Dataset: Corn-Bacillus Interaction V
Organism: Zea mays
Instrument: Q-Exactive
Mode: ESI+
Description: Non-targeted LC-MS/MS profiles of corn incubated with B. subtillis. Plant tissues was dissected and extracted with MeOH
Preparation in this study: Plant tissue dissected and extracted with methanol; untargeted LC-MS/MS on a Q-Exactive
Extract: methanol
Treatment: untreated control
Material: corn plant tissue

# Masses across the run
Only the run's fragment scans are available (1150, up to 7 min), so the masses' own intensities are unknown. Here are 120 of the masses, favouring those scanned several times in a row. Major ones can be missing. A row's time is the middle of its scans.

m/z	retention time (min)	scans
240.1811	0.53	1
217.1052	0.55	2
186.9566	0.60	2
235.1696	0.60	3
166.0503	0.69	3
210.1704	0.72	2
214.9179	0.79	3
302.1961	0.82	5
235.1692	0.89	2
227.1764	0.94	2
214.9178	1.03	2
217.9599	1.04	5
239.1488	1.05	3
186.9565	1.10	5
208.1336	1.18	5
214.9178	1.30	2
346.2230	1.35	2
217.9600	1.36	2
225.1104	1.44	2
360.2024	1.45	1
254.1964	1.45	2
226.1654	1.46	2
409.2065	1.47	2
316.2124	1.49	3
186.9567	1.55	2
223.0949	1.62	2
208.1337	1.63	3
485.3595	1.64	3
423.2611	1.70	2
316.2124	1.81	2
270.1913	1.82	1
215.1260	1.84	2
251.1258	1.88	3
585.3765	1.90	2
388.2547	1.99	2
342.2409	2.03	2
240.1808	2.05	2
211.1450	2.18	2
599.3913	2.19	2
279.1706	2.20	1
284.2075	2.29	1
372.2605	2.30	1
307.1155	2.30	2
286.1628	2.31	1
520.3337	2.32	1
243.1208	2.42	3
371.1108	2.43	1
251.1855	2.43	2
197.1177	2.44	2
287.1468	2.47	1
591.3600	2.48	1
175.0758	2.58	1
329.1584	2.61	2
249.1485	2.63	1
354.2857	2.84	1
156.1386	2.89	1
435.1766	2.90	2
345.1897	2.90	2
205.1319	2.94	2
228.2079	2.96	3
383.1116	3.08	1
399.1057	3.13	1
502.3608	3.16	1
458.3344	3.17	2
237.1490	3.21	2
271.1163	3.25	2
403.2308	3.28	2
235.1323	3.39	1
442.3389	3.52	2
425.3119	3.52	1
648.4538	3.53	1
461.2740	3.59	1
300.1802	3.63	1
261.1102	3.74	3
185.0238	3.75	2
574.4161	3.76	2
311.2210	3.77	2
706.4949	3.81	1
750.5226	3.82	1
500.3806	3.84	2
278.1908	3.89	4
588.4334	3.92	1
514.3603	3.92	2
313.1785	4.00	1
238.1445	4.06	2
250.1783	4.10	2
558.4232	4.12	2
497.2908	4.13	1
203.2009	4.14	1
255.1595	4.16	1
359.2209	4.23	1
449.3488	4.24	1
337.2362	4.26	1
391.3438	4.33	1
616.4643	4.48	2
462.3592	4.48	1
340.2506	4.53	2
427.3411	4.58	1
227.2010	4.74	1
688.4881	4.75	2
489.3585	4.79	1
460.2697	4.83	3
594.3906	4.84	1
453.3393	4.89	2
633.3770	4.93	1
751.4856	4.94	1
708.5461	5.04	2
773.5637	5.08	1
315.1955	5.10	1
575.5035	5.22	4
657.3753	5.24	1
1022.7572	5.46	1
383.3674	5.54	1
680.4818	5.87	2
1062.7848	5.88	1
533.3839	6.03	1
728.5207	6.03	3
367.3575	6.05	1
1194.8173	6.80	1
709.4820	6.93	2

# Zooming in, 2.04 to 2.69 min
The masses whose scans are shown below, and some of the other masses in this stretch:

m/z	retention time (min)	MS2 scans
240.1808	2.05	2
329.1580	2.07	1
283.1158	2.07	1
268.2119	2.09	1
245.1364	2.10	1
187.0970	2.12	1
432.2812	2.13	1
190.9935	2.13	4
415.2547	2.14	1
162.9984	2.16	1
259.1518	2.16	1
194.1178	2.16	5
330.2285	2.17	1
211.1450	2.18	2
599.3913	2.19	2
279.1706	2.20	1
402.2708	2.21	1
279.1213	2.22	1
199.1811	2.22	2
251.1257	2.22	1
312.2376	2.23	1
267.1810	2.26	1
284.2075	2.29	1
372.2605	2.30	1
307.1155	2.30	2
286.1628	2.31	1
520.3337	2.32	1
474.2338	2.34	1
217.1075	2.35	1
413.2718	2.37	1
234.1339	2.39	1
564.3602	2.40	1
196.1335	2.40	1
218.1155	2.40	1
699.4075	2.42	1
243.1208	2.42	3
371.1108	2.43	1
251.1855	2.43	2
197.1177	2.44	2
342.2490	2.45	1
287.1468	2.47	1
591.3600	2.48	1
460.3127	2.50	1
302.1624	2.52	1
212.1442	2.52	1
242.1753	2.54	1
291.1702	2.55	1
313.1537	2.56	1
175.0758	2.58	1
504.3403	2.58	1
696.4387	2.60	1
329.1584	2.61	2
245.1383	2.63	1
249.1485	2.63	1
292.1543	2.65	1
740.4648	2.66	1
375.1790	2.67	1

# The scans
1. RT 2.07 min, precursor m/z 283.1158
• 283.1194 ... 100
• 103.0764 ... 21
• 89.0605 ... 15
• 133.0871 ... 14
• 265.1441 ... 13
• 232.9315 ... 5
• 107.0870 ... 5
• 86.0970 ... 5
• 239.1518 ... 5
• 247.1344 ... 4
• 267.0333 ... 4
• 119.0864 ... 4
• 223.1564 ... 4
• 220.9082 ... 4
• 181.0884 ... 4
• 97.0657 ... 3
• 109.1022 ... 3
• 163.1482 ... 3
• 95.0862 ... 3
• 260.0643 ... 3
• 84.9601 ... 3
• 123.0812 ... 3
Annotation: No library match. No formula scored well. Low-mass fragments fit 123.0812 C8H11O+, 119.0864 C9H11+, 109.1022 C8H13+, 103.0764 C5H11O2+, 97.0657 C6H9O+, 95.0862 C7H11+, 89.0605 C4H9O2+, 86.0970 C5H12N+. Often a marker: 89.0605 (polyethylene glycol unit), 86.0970 (leucine or isoleucine immonium); isomers are possible.

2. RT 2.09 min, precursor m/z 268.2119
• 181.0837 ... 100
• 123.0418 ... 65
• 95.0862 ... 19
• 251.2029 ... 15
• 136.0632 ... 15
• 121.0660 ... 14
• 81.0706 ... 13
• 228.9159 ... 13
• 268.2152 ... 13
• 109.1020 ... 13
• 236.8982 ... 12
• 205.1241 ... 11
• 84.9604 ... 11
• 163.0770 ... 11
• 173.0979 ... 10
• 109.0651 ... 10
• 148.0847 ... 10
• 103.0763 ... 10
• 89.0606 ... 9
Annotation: Ion formula probably C12H30NO5+. This scan alone may not settle the call. Some main peaks are unassigned, so the spectrum may be mixed.

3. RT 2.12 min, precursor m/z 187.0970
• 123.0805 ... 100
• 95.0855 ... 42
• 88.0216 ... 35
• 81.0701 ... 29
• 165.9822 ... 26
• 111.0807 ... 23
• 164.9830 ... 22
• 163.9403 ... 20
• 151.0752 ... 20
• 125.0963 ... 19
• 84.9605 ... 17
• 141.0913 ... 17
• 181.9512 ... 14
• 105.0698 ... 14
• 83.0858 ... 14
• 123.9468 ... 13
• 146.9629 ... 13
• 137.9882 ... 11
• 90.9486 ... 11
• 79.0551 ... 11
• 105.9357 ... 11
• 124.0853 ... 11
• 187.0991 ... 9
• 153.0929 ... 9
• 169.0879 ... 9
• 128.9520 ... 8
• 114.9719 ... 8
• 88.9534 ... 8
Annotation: Likely formula C9H14O4 ([M+H]+, ion C9H15O4+). Estimated probability 0.81.
Fragment ions:
- 79.0551 = C6H7+
- 81.0701 = C6H9+
- 83.0858 = C6H11+
- 95.0855 = C7H11+ (loss of C2H4O4)
- 105.0698 = C8H9+
- 111.0807 = C7H11O+ (loss of C2H4O3)
- 123.0805 = C8H11O+ (loss of CH2O2 + H2O)
- 125.0963 = C8H13O+ (loss of CH2O3)
- 141.0913 = C8H13O2+ (loss of CH2O2)
- 151.0752 = C9H11O2+ (loss of 2 H2O)

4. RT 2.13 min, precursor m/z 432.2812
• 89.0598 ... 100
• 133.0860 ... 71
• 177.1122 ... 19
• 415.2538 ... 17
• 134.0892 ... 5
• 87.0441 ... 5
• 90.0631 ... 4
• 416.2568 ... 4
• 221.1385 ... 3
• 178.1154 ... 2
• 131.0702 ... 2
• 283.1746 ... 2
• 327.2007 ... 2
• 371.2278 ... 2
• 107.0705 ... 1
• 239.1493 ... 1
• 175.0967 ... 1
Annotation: Likely Nonaethylene glycol, OCCOCCOCCOCCOCCOCCOCCOCCOCCO (C18H38O10, [M+NH4]+). Estimated probability 0.88. Likely class: Organooxygen compounds.
Ranked candidates for C18H38O10 [M+NH4]+:
- 88% Nonaethylene glycol, OCCOCCOCCOCCOCCOCCOCCOCCOCCO
- 12% other
Fragment ions:
- 87.0441 = C4H7O2+
- 89.0598 = C4H9O2+ from *CCOCCO
- 133.0860 = C6H13O3+ from *CCOCCOCCO
- 177.1122 = C8H17O4+ from *CCOCCOCCOCCO
- 415.2538 = C18H39O10+ (loss of NH3)

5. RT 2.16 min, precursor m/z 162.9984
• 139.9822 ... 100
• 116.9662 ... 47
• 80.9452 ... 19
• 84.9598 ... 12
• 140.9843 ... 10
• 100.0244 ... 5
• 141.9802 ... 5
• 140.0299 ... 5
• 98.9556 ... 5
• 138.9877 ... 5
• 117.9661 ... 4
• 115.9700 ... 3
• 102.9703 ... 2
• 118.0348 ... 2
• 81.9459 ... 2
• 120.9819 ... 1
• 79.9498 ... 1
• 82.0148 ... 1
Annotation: Reads as inorganic or metal-containing ion. Estimated probability 0.80.

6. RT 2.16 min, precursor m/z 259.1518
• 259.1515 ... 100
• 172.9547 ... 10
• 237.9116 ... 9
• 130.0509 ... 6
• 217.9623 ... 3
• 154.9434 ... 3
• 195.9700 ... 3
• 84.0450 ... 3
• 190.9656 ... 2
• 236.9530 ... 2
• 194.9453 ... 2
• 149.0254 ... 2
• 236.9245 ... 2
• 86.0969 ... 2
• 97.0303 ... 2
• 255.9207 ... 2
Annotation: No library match. No formula scored well. Low-mass fragments fit 86.0969 C5H12N+, 84.0450 C4H6NO+. Often a marker: 86.0969 (leucine or isoleucine immonium), 84.0450 (glutamate or glutamine fragment); isomers are possible.

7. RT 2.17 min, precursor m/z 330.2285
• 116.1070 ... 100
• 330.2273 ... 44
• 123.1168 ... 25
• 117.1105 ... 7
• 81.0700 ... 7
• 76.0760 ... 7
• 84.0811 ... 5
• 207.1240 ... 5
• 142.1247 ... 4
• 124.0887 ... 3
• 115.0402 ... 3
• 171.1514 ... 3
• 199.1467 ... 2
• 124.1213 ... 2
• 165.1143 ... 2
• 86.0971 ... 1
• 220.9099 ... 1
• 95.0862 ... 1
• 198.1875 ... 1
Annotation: Likely formula C17H31NO5 ([M+H]+, ion C17H32NO5+). Estimated probability 0.96. Likely class: Fatty Acyls.
Ranked candidates for C17H31NO5 [M+H]+:
- 9% COCCN1C(C)(C)CC(OC(=O)CCCC(=O)O)CC1(C)C (in silico)
- 6% COCCN1C(C)(C)CC(OC(=O)CCC(=O)OC)CC1(C)C (in silico)
- 85% other
Fragment ions:
- 76.0760 = C3H10NO+
- 81.0700 = C6H9+
- 84.0811 = C5H10N+
- 116.1070 = C6H14NO+
- 123.1168 = C9H15+
- 207.1240 = C9H19O5+
- 330.2273 = precursor

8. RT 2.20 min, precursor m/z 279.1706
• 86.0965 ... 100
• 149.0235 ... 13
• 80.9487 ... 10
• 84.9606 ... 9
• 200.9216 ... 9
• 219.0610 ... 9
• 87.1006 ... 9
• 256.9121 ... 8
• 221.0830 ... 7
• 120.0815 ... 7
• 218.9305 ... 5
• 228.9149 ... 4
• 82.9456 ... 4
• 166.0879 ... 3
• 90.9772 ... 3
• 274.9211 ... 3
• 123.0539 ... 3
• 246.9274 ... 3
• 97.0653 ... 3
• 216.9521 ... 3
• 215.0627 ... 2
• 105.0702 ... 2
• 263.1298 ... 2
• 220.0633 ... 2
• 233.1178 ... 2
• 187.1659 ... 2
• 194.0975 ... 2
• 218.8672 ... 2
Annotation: Tentatively H-Leu-Phe-OH, CC(C)CC(N)C(=O)NC(Cc1ccccc1)C(=O)O or a related isomer (C15H22N2O3, [M+H]+). Estimated probability 0.54. Likely class: Carboxylic acids and derivatives. This scan alone may not settle the call.
Ranked candidates for C15H22N2O3 [M+H]+:
- 29% H-Leu-Phe-OH, CC(C)CC(N)C(=O)NC(Cc1ccccc1)C(=O)O
- 4% H-Ile-Phe, CCC(C)C(N)C(=O)NC(Cc1ccccc1)C(=O)O
- 67% other
Fragment ions:
- 86.0965 = C5H12N+
- 120.0815 = C8H10N+
- 149.0235 = C8H5O3+

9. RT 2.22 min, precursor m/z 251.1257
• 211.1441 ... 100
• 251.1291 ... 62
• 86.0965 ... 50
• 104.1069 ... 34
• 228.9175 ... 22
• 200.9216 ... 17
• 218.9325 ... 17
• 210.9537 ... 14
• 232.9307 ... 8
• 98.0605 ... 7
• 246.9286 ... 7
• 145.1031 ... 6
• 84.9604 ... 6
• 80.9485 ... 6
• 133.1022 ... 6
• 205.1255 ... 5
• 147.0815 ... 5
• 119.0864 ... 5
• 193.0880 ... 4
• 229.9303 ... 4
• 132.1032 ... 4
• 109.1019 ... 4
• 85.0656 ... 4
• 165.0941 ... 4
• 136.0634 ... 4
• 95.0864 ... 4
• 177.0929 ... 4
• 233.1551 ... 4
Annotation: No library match. No formula scored well. Low-mass fragments fit 104.1069 C5H14NO+, 86.0965 C5H12N+. Often a marker: 104.1069 (choline), 86.0965 (leucine or isoleucine immonium); isomers are possible.

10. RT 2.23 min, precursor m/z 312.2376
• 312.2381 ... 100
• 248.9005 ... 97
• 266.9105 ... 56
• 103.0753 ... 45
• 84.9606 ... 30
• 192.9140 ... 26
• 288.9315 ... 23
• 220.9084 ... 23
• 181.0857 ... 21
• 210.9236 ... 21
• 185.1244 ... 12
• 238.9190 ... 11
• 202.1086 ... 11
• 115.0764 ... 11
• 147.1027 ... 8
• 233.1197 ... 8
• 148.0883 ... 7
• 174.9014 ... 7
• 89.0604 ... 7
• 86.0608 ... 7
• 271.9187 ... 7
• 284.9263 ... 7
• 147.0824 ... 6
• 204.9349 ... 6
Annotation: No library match. No formula scored well. Low-mass fragments fit 89.0604 C4H9O2+, 86.0608 C4H8NO+.

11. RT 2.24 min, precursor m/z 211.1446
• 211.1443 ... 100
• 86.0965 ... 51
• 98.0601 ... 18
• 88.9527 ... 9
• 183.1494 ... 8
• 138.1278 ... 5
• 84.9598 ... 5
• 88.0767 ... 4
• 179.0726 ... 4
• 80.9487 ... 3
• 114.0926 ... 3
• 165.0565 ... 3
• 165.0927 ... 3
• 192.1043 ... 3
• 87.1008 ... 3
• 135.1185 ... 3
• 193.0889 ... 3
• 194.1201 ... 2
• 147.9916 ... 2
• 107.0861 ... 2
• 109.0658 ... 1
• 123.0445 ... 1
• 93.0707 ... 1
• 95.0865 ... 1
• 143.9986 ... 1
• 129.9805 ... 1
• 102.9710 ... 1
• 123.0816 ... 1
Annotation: Likely formula C11H18N2O2 ([M+H]+, ion C11H19N2O2+). Estimated probability 0.96.
Ranked candidates for C11H18N2O2 [M+H]+:
- 12% Cyclo(proline-leucine), CC(C)CC1NC(=O)C2CCCN2C1=O
- 88% other
Fragment ions:
- 86.0965 = C5H12N+
- 88.0767 = C4H10NO+
- 98.0601 = C5H8NO+
- 107.0861 = C8H11+
- 114.0926 = C6H12NO+ (loss of C5H7NO)
- 138.1278 = C9H16N+ (loss of C2H3NO2)
- 183.1494 = C10H19N2O+ (loss of CO)
- 211.1443 = precursor

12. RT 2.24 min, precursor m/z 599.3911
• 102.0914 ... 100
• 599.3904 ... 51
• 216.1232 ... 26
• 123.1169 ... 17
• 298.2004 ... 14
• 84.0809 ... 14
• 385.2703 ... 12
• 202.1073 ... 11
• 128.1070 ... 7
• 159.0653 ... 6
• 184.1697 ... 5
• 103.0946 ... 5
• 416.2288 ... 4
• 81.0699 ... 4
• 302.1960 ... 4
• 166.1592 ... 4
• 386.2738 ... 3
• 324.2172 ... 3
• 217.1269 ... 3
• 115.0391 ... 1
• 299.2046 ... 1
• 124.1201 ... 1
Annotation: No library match. Ranked ion formulas (unconfirmed): C31H55N2O9+, score 0.14. Low-mass fragments fit 123.1169 C9H15+, 84.0809 C5H10N+.

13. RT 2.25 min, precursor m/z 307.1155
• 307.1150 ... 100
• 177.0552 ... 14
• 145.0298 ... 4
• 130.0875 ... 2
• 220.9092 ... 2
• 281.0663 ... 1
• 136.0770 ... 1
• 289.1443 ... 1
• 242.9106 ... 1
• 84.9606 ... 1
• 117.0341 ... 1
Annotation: Ion formula probably C14H20NaO6+. This scan alone may not settle the call. Estimated probability 0.76.
Fragment ions:
- 117.0341 = C8H5O+
- 177.0552 = C10H9O3+
- 307.1150 = precursor

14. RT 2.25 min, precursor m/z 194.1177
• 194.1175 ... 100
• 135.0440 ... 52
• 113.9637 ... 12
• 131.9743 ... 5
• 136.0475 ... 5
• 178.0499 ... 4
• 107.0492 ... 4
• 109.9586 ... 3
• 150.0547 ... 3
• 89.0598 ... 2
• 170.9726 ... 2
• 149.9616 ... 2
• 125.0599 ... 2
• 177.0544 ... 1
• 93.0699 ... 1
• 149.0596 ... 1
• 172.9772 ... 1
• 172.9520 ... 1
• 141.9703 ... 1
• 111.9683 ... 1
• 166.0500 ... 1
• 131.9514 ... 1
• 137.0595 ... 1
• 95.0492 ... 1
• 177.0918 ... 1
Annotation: Ion formula probably C11H16NO2+. Estimated probability 0.79.
Fragment ions:
- 107.0492 = C7H7O+ (loss of C4H9NO)
- 135.0440 = C8H7O2+ (loss of C3H9N)
- 150.0547 = C8H8NO2+ (loss of C3H8)
- 194.1175 = precursor

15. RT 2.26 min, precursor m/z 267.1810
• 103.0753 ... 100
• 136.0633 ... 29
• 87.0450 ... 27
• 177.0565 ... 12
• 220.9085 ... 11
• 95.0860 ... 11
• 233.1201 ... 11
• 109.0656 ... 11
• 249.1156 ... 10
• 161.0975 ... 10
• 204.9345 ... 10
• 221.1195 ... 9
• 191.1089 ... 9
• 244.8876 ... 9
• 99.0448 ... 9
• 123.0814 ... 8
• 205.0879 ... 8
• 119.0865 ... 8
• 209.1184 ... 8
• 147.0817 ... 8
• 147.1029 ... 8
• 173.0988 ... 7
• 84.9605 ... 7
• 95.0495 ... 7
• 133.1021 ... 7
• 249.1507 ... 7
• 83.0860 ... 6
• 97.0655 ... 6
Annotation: [M+H]+ of C12H26O6; best candidate, uncertain: 2,5,8,11,14,17-Hexaoxaoctadecane, COCCOCCOCCOCCOCCOC. Estimated probability 0.63. Likely class: Organooxygen compounds. This scan alone may not settle the call.
Ranked candidates for C12H26O6 [M+H]+:
- 63% 2,5,8,11,14,17-Hexaoxaoctadecane, COCCOCCOCCOCCOCCOC
- 37% other
Fragment ions:
- 83.0860 = C6H11+
- 87.0450 = C4H7O2+
- 95.0495 = C6H7O+
- 95.0860 = C7H11+
- 97.0655 = C6H9O+
- 99.0448 = C5H7O2+
- 103.0753 = C5H11O2+
- 109.0656 = C7H9O+
- 119.0865 = C9H11+
- 123.0814 = C8H11O+
- 133.1021 = C10H13+

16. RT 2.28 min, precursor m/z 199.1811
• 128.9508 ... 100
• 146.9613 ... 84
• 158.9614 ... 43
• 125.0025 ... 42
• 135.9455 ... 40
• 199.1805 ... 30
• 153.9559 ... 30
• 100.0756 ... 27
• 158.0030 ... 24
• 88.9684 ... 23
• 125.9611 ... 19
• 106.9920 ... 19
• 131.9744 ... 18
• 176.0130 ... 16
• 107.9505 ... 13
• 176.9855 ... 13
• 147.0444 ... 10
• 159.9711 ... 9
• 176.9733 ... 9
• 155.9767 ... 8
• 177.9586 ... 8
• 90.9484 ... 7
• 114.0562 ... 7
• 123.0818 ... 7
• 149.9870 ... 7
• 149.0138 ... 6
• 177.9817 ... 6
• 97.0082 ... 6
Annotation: Ion formula probably C11H23N2O+. The call may need more than this one scan. Some main peaks are unassigned, so the spectrum may be mixed.

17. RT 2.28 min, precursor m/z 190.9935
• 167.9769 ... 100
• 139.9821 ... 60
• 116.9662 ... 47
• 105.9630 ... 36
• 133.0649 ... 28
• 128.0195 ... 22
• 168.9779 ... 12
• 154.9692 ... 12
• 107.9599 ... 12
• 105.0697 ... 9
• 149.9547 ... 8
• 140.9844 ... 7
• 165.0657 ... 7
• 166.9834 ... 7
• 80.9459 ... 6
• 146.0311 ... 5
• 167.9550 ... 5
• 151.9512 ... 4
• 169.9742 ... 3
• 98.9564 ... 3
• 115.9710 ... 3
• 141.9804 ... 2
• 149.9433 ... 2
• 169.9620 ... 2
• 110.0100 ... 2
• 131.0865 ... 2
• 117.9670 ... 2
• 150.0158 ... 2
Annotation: Reads as inorganic or metal-containing ion. Estimated probability 0.80.

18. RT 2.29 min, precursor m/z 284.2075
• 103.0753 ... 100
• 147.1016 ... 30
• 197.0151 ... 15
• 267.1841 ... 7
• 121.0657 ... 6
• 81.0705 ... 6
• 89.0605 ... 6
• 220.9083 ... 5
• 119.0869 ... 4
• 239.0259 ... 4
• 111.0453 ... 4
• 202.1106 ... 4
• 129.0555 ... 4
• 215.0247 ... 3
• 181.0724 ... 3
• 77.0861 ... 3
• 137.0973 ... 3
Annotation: Elutes with scan 15, and together they fit one molecule, C12H26O6, as [M+H]+ there and [M+NH4]+ here. Likely 2,5,8,11,14,17-Hexaoxaoctadecane, COCCOCCOCCOCCOCCOC (C12H26O6, [M+NH4]+). Estimated probability 0.73.
Ranked candidates for C12H26O6 [M+NH4]+:
- 73% 2,5,8,11,14,17-Hexaoxaoctadecane, COCCOCCOCCOCCOCCOC
- 27% other
Fragment ions:
- 81.0705 = C6H9+
- 89.0605 = C4H9O2+ from *COCCOC
- 103.0753 = C5H11O2+ from *CCOCCOC
- 121.0657 = C8H9O+
- 147.1016 = C7H15O3+ from *CCOCCOCCOC

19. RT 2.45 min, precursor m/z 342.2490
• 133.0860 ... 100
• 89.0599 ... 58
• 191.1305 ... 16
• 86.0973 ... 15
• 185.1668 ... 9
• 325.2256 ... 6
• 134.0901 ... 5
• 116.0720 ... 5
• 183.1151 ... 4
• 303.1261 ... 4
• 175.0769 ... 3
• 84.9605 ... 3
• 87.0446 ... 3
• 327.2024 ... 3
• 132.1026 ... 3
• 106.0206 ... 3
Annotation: Likely formula C15H32O7 ([M+NH4]+, ion C15H36NO7+). Estimated probability 0.95. Likely class: Organooxygen compounds.
Ranked candidates for C15H32O7 [M+NH4]+:
- 10% CC(O)COC(C)COC(C)COCCOCCOCCO (in silico)
- 7% CC(CO)OCC(C)OCC(C)OCCOCCOCCO (in silico)
- 83% other
Fragment ions:
- 89.0599 = C4H9O2+
- 133.0860 = C6H13O3+

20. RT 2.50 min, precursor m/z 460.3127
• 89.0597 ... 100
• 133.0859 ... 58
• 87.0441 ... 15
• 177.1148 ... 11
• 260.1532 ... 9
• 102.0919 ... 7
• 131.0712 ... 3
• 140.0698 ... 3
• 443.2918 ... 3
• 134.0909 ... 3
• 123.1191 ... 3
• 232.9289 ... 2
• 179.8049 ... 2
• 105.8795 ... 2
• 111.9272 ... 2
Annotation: Likely formula C20H42O10 ([M+NH4]+, ion C20H46NO10+). Estimated probability 0.96. Likely class: Organooxygen compounds.
Ranked candidates for C20H42O10 [M+NH4]+:
- 48% OCCOCCOCCOCCOCCCCOCCOCCOCCOCCO
- 8% PEG-10EO, CCOCCOCCOCCOCCOCCOCCOCCOCCOCCO
- 44% other
Fragment ions:
- 87.0441 = C4H7O2+
- 89.0597 = C4H9O2+
- 133.0859 = C6H13O3+
- 177.1148 = C11H15NO+•

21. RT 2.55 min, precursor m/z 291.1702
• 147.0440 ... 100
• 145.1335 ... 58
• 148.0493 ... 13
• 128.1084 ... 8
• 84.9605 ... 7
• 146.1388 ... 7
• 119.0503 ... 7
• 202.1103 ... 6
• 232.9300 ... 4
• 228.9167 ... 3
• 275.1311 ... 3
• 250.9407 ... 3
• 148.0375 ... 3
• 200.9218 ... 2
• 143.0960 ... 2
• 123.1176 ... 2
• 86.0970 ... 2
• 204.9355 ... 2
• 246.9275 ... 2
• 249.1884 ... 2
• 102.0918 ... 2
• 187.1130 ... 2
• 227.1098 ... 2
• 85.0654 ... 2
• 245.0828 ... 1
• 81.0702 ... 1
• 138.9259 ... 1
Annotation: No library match. Ranked ion formulas (unconfirmed): C16H23N2O3+, score 0.38.

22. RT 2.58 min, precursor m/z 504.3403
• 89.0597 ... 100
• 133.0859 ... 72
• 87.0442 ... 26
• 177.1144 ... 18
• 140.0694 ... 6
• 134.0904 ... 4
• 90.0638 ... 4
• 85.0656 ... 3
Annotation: Likely formula C22H46O11 ([M+NH4]+, ion C22H50NO11+). Estimated probability 0.95.
Ranked candidates for C22H46O11 [M+NH4]+:
- 50% CCOCCOCCOCCOCCOCCOCCOCCOCCOCCOCCO
- 4% CCC(O)COCCOCCOCCOCCOCCOCCOCCOCCOCCO
- 46% other
Fragment ions:
- 87.0442 = C4H7O2+
- 89.0597 = C4H9O2+
- 133.0859 = C6H13O3+
- 177.1144 = C11H15NO+•

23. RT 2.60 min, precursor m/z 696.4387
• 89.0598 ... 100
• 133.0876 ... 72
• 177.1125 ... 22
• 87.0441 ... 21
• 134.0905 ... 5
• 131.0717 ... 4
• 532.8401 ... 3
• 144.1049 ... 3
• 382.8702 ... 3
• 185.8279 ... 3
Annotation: Composition C30H66NO16+; not identified further. Estimated probability 0.99. Likely class: Organooxygen compounds.
Fragment ions:
- 87.0441 = C4H7O2+
- 89.0598 = C4H9O2+
- 177.1125 = C8H17O4+

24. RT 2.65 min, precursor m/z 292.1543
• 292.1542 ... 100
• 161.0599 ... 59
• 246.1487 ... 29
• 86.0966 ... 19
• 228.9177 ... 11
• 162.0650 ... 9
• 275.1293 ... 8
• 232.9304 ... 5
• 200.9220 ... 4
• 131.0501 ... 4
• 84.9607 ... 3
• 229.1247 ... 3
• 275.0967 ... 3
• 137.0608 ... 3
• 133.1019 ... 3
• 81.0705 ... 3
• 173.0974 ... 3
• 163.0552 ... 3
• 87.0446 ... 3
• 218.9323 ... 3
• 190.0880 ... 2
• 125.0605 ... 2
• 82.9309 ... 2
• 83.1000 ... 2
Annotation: Likely formula C16H21NO4 ([M+H]+, ion C16H22NO4+). Estimated probability 0.92.
Fragment ions:
- 81.0705 = C6H9+
- 86.0966 = C5H12N+
- 87.0446 = C4H7O2+
- 131.0501 = C9H7O+
- 133.1019 = C10H13+
- 137.0608 = C8H9O2+
- 161.0599 = C10H9O2+
- 163.0552 = C13H7+
- 173.0974 = C12H13O+
- 246.1487 = C15H20NO2+ (loss of CH2O2)
- 275.1293 = C16H19O4+ (loss of NH3)
- 292.1542 = precursor

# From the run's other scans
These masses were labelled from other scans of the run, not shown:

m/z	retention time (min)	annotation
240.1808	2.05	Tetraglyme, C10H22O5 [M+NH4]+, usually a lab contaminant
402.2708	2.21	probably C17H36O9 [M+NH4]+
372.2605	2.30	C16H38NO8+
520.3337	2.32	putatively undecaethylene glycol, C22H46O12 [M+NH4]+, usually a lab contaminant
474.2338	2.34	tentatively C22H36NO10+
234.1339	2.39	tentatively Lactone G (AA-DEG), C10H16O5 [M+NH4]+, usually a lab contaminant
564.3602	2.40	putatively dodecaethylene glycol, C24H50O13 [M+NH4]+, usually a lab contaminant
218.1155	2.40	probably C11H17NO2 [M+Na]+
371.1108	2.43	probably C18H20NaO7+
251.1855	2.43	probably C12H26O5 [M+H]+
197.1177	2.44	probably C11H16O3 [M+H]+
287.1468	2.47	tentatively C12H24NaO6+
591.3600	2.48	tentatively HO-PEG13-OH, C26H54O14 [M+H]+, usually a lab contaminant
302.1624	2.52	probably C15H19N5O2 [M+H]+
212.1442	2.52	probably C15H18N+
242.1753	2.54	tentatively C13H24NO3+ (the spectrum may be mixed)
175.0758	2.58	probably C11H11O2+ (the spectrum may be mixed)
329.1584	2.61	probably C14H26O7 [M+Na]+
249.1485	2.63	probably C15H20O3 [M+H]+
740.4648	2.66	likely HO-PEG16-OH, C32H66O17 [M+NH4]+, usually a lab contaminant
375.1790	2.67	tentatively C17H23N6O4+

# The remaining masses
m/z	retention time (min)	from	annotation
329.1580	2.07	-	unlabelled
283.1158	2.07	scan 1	unlabelled
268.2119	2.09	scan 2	tentatively C12H30NO5+ (the spectrum may be mixed)
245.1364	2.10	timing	probably [M+Na]+ of the molecule that gives 240.1808 (Tetraglyme), usually a lab contaminant
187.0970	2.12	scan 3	probably C9H14O4 [M+H]+
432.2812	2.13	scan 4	likely Nonaethylene glycol, C18H38O10 [M+NH4]+, usually a lab contaminant
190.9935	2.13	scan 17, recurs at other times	probably an inorganic or metal-containing ion (perhaps background, or a peak's tail)
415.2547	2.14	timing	probably [M+H]+ of the molecule that gives 432.2812 (likely Nonaethylene glycol), usually a lab contaminant
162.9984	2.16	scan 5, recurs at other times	probably an inorganic or metal-containing ion (perhaps background, or a peak's tail)
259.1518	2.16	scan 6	unlabelled
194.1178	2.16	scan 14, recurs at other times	tentatively C11H16NO2+ (perhaps background, or a peak's tail)
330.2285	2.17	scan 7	probably C17H31NO5 [M+H]+
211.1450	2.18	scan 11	probably C11H18N2O2 [M+H]+
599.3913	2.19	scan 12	unlabelled
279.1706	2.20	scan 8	tentatively H-Leu-Phe-OH or an isomer, C15H22N2O3 [M+H]+
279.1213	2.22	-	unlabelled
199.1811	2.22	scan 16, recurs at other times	tentatively C11H23N2O+ (the spectrum may be mixed) (perhaps background, or a peak's tail)
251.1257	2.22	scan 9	unlabelled
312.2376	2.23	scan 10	unlabelled
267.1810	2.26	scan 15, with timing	probably [M+H]+ of the molecule that gives 284.2075 (likely 2,5,8,11,14,17-Hexaoxaoctadecane), usually a lab contaminant
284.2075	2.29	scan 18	likely 2,5,8,11,14,17-Hexaoxaoctadecane, C12H26O6 [M+NH4]+, usually a lab contaminant
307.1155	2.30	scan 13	tentatively C14H20NaO6+
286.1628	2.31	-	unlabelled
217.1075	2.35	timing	probably [M+H]+ of the molecule that gives 234.1339 (tentatively Lactone G (AA-DEG)), usually a lab contaminant
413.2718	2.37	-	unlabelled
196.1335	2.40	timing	probably [M+H]+ of the molecule that gives 218.1155 (C11H17NO2)
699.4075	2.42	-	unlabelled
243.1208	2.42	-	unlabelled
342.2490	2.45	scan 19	probably C15H32O7 [M+NH4]+
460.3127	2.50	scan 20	probably C20H42O10 [M+NH4]+
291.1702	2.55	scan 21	unlabelled
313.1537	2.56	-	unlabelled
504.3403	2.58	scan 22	probably C22H46O11 [M+NH4]+
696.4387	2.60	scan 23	C30H66NO16+, in a PEG-type series, so probably a contaminant
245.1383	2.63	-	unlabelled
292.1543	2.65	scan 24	probably C16H21NO4 [M+H]+

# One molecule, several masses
- At 2.05 min, 2 masses probably come from one molecule, Tetraglyme (C10H22O5), usually a lab contaminant: 240.1808 [M+NH4]+ and 245.1364 [M+Na]+.
- At 2.13 min, 2 masses probably come from one molecule, likely Nonaethylene glycol (C18H38O10), usually a lab contaminant: 432.2812 [M+NH4]+ and 415.2547 [M+H]+.
- At 2.29 min, 2 masses probably come from one molecule, likely 2,5,8,11,14,17-Hexaoxaoctadecane (C12H26O6), usually a lab contaminant: 284.2075 [M+NH4]+ and 267.1810 [M+H]+.
- At 2.39 min, 2 masses probably come from one molecule, tentatively Lactone G (AA-DEG) (C10H16O5), usually a lab contaminant: 234.1339 [M+NH4]+ and 217.1075 [M+H]+.
- At 2.40 min, 2 masses probably come from one molecule, C11H17NO2: 218.1155 [M+Na]+ and 196.1335 [M+H]+.